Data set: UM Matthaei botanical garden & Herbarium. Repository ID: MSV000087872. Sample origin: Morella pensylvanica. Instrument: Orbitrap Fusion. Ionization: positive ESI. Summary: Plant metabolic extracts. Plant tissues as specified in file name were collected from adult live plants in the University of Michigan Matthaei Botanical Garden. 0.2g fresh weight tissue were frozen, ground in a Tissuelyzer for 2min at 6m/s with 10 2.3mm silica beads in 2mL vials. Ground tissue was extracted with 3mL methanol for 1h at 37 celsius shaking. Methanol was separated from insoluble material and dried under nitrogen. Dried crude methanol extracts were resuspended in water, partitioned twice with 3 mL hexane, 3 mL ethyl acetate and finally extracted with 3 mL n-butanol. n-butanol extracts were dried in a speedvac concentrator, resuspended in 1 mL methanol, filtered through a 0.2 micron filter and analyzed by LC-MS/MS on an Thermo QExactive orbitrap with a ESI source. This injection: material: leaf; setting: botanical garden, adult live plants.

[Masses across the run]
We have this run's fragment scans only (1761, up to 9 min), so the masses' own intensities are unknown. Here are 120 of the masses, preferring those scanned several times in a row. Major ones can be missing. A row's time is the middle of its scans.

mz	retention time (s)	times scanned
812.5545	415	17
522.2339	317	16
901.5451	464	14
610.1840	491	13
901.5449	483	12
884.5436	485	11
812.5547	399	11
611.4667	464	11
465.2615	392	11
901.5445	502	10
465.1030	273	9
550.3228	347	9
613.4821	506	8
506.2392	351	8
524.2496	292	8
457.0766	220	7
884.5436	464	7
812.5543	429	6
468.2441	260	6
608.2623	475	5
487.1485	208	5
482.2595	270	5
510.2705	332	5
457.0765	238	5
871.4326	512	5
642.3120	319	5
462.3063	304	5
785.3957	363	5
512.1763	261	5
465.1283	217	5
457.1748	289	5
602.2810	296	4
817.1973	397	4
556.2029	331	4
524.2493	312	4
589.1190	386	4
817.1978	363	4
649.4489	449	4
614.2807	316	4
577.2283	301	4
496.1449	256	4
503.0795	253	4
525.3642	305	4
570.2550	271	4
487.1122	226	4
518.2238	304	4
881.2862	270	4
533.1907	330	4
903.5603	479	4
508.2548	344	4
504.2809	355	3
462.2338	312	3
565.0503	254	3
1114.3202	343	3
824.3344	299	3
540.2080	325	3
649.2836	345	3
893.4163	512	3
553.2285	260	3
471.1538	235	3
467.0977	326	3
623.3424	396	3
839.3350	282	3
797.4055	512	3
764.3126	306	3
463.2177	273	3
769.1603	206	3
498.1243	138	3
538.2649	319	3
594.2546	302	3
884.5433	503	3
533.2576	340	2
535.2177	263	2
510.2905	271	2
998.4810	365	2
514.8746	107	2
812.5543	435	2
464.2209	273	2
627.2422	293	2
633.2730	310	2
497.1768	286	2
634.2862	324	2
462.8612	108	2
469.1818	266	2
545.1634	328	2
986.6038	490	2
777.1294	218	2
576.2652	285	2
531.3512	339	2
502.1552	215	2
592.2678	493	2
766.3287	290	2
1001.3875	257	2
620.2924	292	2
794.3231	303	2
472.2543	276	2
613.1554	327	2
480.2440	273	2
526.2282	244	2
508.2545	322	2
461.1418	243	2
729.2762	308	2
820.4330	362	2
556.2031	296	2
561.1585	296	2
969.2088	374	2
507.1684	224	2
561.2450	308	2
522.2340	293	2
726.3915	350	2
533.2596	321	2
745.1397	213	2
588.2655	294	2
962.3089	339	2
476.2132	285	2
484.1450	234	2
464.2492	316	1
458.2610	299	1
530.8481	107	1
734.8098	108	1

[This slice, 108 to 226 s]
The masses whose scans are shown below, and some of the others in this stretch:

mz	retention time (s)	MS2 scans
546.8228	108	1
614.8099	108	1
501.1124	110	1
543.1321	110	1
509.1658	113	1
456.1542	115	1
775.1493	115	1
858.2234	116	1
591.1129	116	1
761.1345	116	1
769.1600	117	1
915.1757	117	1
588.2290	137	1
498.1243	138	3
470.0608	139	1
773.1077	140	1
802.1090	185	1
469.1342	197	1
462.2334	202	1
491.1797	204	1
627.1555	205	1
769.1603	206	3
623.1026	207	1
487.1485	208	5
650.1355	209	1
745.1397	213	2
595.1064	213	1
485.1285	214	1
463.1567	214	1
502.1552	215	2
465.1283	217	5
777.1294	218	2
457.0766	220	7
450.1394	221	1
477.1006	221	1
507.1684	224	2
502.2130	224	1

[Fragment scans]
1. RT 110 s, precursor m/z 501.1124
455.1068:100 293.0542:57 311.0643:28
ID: Mass differences fit CH2O2 to 455.1068. Ranked ion formulas (unconfirmed): C23H21N2O11+, score 0.18; C16H26N2O14P+, score 0.13. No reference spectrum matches.

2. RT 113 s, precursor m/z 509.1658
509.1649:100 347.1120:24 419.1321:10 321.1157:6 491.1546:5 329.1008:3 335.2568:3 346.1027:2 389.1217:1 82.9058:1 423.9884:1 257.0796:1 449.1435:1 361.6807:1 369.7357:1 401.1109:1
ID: Tentative composition C24H29O12+.
Annotated peaks:
  329.1008 C18H17O6+
  347.1120 C18H19O7+
  389.1217 C20H21O8+
  419.1321 C21H23O9+ (loss of C3H6O3)
  449.1435 C22H25O10+ (loss of C2H4O2)
  491.1546 C24H27O11+ (loss of H2O)
  509.1649 C24H29O12+ (precursor)
Structure candidates for C24H28O12 [M+H]+, most likely first:
  COc1cc(O)c2c(c1)OC(c1cc(OC)c(O)c(OC)c1)C(OC1OC(CO)C(O)C(O)C1O)=C2, p=0.12
  none of these, p=0.88

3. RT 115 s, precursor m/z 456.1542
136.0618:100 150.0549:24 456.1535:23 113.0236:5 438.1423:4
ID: Formula: undetermined. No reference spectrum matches.

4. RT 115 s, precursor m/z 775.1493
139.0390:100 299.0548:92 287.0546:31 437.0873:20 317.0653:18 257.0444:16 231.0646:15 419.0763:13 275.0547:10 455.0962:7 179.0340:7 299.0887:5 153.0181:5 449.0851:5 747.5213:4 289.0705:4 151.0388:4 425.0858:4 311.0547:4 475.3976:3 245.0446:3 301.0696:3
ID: Tentative composition C36H32NaO18+. Another ion of the same compound would help confirm this.
Annotated peaks:
  139.0390 C7H7O3+
  151.0388 C8H7O3+
  153.0181 C7H5O4+
  179.0340 C9H7O4+
  231.0646 C13H11O4+
  257.0444 C14H9O5+
  275.0547 C14H11O6+
  287.0546 C15H11O6+
  289.0705 C15H13O6+
  299.0548 C16H11O6+
  299.0887 C15H16NaO5+
  317.0653 C16H13O7+
  437.0873 C23H17O9+

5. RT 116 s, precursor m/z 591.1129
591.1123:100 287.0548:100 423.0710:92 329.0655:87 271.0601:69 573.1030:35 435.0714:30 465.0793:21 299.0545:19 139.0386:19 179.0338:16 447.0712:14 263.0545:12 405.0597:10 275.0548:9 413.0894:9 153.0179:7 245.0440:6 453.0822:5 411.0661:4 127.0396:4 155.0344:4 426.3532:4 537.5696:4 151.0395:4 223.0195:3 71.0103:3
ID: Ion formula C30H23O13+; adduct and structure open. Class: Flavonoids.
Annotated peaks:
  127.0396 C6H7O3+
  139.0386 C7H7O3+
  153.0179 C7H5O4+
  155.0344 C7H7O4+
  179.0338 C9H7O4+
  245.0440 C13H9O5+
  263.0545 C13H11O6+
  271.0601 C15H11O5+
  275.0548 C14H11O6+
  287.0548 C15H11O6+
  299.0545 C16H11O6+
  329.0655 C17H13O7+
  405.0597 C22H13O8+
  423.0710 C22H15O9+
  435.0714 C23H15O9+
  447.0712 C24H15O9+
  453.0822 C23H17O10+
  573.1030 C30H21O12+ (loss of H2O)
  591.1123 C30H23O13+ (precursor)

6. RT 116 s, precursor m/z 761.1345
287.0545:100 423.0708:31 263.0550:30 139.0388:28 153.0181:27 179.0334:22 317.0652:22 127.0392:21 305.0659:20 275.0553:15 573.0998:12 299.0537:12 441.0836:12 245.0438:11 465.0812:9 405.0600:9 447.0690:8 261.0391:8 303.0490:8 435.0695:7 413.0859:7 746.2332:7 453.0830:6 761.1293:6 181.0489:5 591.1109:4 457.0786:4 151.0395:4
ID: Ion C37H29O18+, likely [M+H]+ of C37H28O18; structure open.
Annotated peaks:
  127.0392 C6H7O3+
  139.0388 C7H7O3+
  151.0395 C8H7O3+
  153.0181 C7H5O4+
  179.0334 C9H7O4+
  181.0489 C9H9O4+
  245.0438 C13H9O5+
  261.0391 C13H9O6+
  263.0550 C13H11O6+
  275.0553 C14H11O6+
  287.0545 C15H11O6+
  299.0537 C16H11O6+
  303.0490 C15H11O7+
  305.0659 C15H13O7+
  317.0652 C16H13O7+
  405.0600 C22H13O8+
  413.0859 C21H17O9+
  423.0708 C22H15O9+
  435.0695 C23H15O9+
  441.0836 C22H17O10+
  453.0830 C23H17O10+
  457.0786 C22H17O11+
  465.0812 C24H17O10+
  591.1109 C30H23O13+
  761.1293 C37H29O18+ (precursor)

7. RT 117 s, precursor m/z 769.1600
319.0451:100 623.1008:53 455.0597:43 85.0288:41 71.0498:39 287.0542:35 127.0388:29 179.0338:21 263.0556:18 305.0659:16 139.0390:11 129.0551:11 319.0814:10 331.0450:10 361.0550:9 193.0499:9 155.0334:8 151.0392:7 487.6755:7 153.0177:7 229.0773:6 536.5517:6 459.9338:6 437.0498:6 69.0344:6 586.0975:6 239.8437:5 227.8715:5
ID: Ion C36H33O19+, likely [M+H]+ of C36H32O19; structure open. Class: Flavonoids.
Annotated peaks:
  69.0344 C4H5O+
  71.0498 C4H7O+
  85.0288 C4H5O2+
  127.0388 C6H7O3+
  129.0551 C6H9O3+
  139.0390 C7H7O3+
  151.0392 C8H7O3+
  153.0177 C7H5O4+
  155.0334 C7H7O4+
  179.0338 C9H7O4+
  193.0499 C10H9O4+
  263.0556 C13H11O6+
  287.0542 C15H11O6+
  305.0659 C15H13O7+
  319.0451 C15H11O8+
  319.0814 C16H15O7+
  331.0450 C16H11O8+
  361.0550 C17H13O9+
  437.0498 C22H13O10+
  455.0597 C22H15O11+
  623.1008 C30H23O15+

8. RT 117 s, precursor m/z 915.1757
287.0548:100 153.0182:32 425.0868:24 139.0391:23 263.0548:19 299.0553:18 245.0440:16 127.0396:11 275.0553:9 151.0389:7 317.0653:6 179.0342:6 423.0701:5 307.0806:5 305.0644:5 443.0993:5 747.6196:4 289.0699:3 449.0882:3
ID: Small ions: 139.0391 C7H7O3+, 127.0396 C6H7O3+. Formula: undetermined. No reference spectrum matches.

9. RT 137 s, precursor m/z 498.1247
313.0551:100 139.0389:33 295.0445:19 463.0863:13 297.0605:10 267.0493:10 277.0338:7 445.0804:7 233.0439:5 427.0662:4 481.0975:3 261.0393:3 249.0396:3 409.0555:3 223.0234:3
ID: Ion C21H24NO13+, likely [M+NH4]+ of C21H20O13; structure open. Class: Flavonoids.
Annotated peaks:
  139.0389 C7H7O3+
  233.0439 C12H9O5+
  267.0493 C12H11O7+
  277.0338 C13H9O7+
  295.0445 C13H11O8+
  297.0605 C13H13O8+
  313.0551 C13H13O9+
  463.0863 C21H19O12+ (loss of H2O + NH3)
Structure candidates for C21H20O13 [M+NH4]+, most likely first:
  O=C1OC(C(O)CO)C2(O)Oc3cc(O)c4c(c3C12O)OC(c1cc(O)c(O)c(O)c1)C(O)C4, p=0.49
  O=C1OC(C(O)COc2c(O)cc(O)c3c2OC(c2cc(O)c(O)c(O)c2)C(O)C3)C(O)=C1O, p=0.09
  none of these, p=0.42

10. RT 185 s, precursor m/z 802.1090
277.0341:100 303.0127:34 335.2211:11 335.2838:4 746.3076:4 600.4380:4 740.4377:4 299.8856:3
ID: Ion C34H28NO22+, likely [M+NH4]+ of C34H24O22; structure open. Class: Tannins.
Annotated peaks:
  277.0341 C13H9O7+
Structure candidates for C34H24O22 [M+NH4]+, most likely first:
  Pedunculagin, O=C1OCC2OC(O)C3OC(=O)c4cc(O)c(O)c(O)c4-c4c(cc(O)c(O)c4O)C(=O)OC3C2OC(=O)c2cc(O)c(O)c(O)c2-c2c1cc(O)c(O)c2O, p=0.47
  none of these, p=0.53

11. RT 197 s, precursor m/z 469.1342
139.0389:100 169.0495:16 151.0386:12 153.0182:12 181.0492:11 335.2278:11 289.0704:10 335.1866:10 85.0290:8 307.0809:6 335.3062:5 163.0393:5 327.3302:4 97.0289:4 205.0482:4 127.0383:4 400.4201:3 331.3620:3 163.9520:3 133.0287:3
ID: Ion C21H25O12+, likely [M+H]+ of C21H24O12; structure open. Class: Flavonoids.
Annotated peaks:
  85.0290 C4H5O2+
  139.0389 C7H7O3+
  151.0386 C8H7O3+
  153.0182 C7H5O4+
  163.0393 C9H7O3+
  169.0495 C8H9O4+
  181.0492 C9H9O4+
  289.0704 C15H13O6+
  307.0809 C15H15O7+

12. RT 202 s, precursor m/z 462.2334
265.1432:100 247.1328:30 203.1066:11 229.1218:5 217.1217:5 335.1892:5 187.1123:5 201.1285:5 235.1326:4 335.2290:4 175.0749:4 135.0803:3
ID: Ion C21H36NO10+, likely [M+NH4]+ of C21H32O10; structure open. Class: Prenol lipids.
Annotated peaks:
  187.1123 C13H15O+
  201.1285 C14H17O+
  203.1066 C13H15O2+
  217.1217 C14H17O2+
  229.1218 C15H17O2+
  235.1326 C14H19O3+
  247.1328 C15H19O3+
  265.1432 C15H21O4+
Structure candidates for C21H32O10 [M+NH4]+, most likely first:
  dihydrophaseic acid 4-O-glucoside, CC(C=CC1(O)C2(C)COC1(C)CC(OC1OC(CO)C(O)C(O)C1O)C2)=CC(=O)O, p=0.13
  CC1C2(OC3OC(CO)C(O)C(O)C3O)CC34CC(=O)OC3(CC(O)C4C)C1(C)CO2, p=0.05
  none of these, p=0.82

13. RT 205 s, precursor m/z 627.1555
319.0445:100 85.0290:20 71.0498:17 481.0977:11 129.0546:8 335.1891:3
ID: Ion C27H31O17+, likely [M+H]+ of C27H30O17; structure open. Class: Flavonoids.
Annotated peaks:
  71.0498 C4H7O+
  85.0290 C4H5O2+
  129.0546 C6H9O3+
  319.0445 C15H11O8+
  481.0977 C21H21O13+

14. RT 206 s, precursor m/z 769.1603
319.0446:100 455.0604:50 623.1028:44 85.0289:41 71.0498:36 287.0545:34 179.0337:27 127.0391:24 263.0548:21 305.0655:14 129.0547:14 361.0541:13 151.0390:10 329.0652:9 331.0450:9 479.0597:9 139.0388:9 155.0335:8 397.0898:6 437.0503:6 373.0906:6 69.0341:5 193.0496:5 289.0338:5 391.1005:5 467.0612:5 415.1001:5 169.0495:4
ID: Ion C36H33O19+, likely [M+H]+ of C36H32O19; structure open. Class: Flavonoids.
Annotated peaks:
  69.0341 C4H5O+
  71.0498 C4H7O+
  85.0289 C4H5O2+
  127.0391 C6H7O3+
  129.0547 C6H9O3+
  139.0388 C7H7O3+
  151.0390 C8H7O3+
  155.0335 C7H7O4+
  169.0495 C8H9O4+
  179.0337 C9H7O4+
  193.0496 C10H9O4+
  263.0548 C13H11O6+
  287.0545 C15H11O6+
  289.0338 C14H9O7+
  305.0655 C15H13O7+
  319.0446 C15H11O8+
  329.0652 C17H13O7+
  331.0450 C16H11O8+
  361.0541 C17H13O9+
  373.0906 C19H17O8+
  437.0503 C22H13O10+
  455.0604 C22H15O11+
  467.0612 C23H15O11+
  479.0597 C24H15O11+
  623.1028 C30H23O15+

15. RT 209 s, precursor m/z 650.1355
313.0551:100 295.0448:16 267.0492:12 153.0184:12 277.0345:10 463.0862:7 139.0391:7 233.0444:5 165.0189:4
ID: Tentatively O=C(OC1Cc2c(O)cc3c(c2OC1c1cc(O)c(O)c(O)c1)C1(O)C(=O)OC(C(O)CO)C1(O)O3)c1cc(O)c(O)c(O)c1 (C28H24O17, [M+NH4]+).
Annotated peaks:
  139.0391 C7H7O3+
  153.0184 C7H5O4+
  233.0444 C12H9O5+
  267.0492 C12H11O7+
  277.0345 C13H9O7+
  295.0448 C13H11O8+
  313.0551 C13H13O9+
  463.0862 C21H19O12+
Structure candidates for C28H24O17 [M+NH4]+, most likely first:
  O=C(OC1Cc2c(O)cc3c(c2OC1c1cc(O)c(O)c(O)c1)C1(O)C(=O)OC(C(O)CO)C1(O)O3)c1cc(O)c(O)c(O)c1, p=0.50
  none of these, p=0.50

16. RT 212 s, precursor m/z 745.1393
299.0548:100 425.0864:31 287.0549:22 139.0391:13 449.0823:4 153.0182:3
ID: [M+H]+ of C37H28O17; a weak lead is O=C(OC1Cc2c(O)cc3c(c2OC1c1ccc(O)c(O)c1)C1c2c(O)cc(O)cc2OC(c2cc(O)c(O)c(O)c2)(O3)C1O)c1cc(O)c(O)c(O)c1 or something close to it. Class: Flavonoids.
Annotated peaks:
  139.0391 C7H7O3+
  287.0549 C15H11O6+
  299.0548 C16H11O6+
  425.0864 C22H17O9+

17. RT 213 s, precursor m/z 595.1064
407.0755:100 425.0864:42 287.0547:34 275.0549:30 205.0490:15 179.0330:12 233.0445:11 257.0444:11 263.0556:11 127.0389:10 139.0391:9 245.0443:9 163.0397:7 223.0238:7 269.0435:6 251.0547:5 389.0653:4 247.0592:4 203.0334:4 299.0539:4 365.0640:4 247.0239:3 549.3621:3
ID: Small ions: 139.0391 C7H7O3+. Ranked ion formulas (unconfirmed): C29H23O14+, score 0.39; C27H24NaO14+, score 0.11. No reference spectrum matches.

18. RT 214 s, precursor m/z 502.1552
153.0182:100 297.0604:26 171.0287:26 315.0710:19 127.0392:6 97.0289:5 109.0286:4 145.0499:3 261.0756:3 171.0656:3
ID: Ion C21H28NO13+, likely [M+NH4]+ of C21H24O13; structure open. Class: Organooxygen compounds.
Annotated peaks:
  97.0289 C5H5O2+
  127.0392 C6H7O3+
  153.0182 C7H5O4+
  171.0287 C7H7O5+
  297.0604 C13H13O8+
  315.0710 C13H15O9+
Structure candidates for C21H24O13 [M+NH4]+, most likely first:
  COc1cc(OC2OC(COC(=O)c3cc(O)c(O)c(O)c3)C(O)C(O)C2O)cc(O)c1OC, p=0.08
  COc1cc(OC2OC(COC(=O)c3cc(O)c(O)c(O)c3)C(O)C(O)C2O)cc(OC)c1O, p=0.03
  none of these, p=0.89

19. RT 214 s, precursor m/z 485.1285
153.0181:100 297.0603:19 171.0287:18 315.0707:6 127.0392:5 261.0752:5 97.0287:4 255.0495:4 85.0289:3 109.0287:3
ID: Appears at about the same time as scan 18, and together they fit one molecule, C21H24O13, as [M+NH4]+ there and [M+H]+ here. [M+H]+ of C21H24O13; a weak lead is COc1cc(O)cc(OC)c1OC1OC(COC(=O)c2cc(O)c(O)c(O)c2)C(O)C(O)C1O or something close to it. Class: Organooxygen compounds.
Annotated peaks:
  127.0392 C6H7O3+
  153.0181 C7H5O4+
  171.0287 C7H7O5+
  261.0752 C14H13O5+
  297.0603 C13H13O8+
  315.0707 C13H15O9+

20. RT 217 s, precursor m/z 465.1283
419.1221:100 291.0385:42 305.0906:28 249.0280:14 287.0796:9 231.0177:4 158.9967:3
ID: Likely metal adduct ion.

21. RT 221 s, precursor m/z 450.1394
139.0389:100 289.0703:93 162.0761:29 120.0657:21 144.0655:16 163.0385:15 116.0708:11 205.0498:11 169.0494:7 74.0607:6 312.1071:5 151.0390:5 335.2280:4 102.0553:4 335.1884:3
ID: Ion C21H24NO10+, likely [M+H]+ of C21H23NO10; structure open.
Annotated peaks:
  74.0607 C3H8NO+
  116.0708 C5H10NO2+
  120.0657 C4H10NO3+
  139.0389 C7H7O3+
  144.0655 C6H10NO3+
  151.0390 C8H7O3+
  162.0761 C6H12NO4+
  163.0385 C9H7O3+
  169.0494 C8H9O4+
  205.0498 C11H9O4+
  289.0703 C15H13O6+
  312.1071 C14H18NO7+

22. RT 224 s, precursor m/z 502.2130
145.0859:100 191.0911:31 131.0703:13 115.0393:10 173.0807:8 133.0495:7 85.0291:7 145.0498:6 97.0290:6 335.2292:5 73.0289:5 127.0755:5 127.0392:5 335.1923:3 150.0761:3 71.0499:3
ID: Ion C19H36NO14+, likely [M+NH4]+ of C19H32O14; structure open.
Annotated peaks:
  73.0289 C3H5O2+
  85.0291 C4H5O2+
  97.0290 C5H5O2+
  115.0393 C5H7O3+
  127.0392 C6H7O3+
  127.0755 C7H11O2+
  131.0703 C6H11O3+
  133.0495 C5H9O4+
  145.0498 C6H9O4+
  145.0859 C7H13O3+
  173.0807 C8H13O4+
  191.0911 C8H15O5+

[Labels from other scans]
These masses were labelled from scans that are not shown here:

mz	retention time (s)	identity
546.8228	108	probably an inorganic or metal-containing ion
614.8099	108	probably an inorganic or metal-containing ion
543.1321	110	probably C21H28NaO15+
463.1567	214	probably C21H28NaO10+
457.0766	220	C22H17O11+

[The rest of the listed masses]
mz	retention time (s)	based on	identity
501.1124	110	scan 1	not assigned
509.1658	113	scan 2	tentatively C24H29O12+
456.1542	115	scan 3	not assigned
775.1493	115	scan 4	tentatively C36H32NaO18+
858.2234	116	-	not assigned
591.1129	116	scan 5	C30H23O13+
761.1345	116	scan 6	probably C37H28O18 [M+H]+
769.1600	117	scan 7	probably C36H32O19 [M+H]+
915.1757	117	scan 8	not assigned
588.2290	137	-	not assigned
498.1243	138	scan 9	probably C21H20O13 [M+NH4]+
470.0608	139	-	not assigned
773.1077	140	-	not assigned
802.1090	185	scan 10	probably C34H24O22 [M+NH4]+
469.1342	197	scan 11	probably C21H24O12 [M+H]+
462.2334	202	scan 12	probably C21H32O10 [M+NH4]+
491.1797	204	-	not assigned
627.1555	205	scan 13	probably C27H30O17 [M+H]+
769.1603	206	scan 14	probably C36H32O19 [M+H]+
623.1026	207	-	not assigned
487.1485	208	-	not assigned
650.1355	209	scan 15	tentatively O=C(OC1Cc2c(O)cc3c(c2OC1c1cc(O)c(O)c(O)c1)C1(O)C(=O)OC(C(O)CO)C1(O)O3)c1cc(O)c(O)c(O)c1, C28H24O17 [M+NH4]+
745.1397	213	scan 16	tentatively O=C(OC1Cc2c(O)cc3c(c2OC1c1ccc(O)c(O)c1)C1c2c(O)cc(O)cc2OC(c2cc(O)c(O)c(O)c2)(O3)C1O)c1cc(O)c(O)c(O)c1 or an isomer, C37H28O17 [M+H]+
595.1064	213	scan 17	not assigned
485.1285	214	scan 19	tentatively COc1cc(O)cc(OC)c1OC1OC(COC(=O)c2cc(O)c(O)c(O)c2)C(O)C(O)C1O or an isomer, C21H24O13 [M+H]+
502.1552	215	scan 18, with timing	probably [M+NH4]+ of the molecule that gives 485.1285 (C21H24O13)
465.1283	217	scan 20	probably a metal adduct ion
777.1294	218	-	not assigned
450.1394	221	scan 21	probably C21H23NO10 [M+H]+
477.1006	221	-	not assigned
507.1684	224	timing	probably [M+Na]+ of the molecule that gives 502.2130 (C19H32O14)
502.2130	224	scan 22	probably C19H32O14 [M+NH4]+

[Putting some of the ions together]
- At 214 s, 2 masses probably come from one molecule, tentatively COc1cc(O)cc(OC)c1OC1OC(COC(=O)c2cc(O)c(O)c(O)c2)C(O)C(O)C1O or an isomer (C21H24O13): 485.1285 [M+H]+ and 502.1552 [M+NH4]+.
- At 224 s, 2 masses probably come from one molecule, C19H32O14: 502.2130 [M+NH4]+ and 507.1684 [M+Na]+.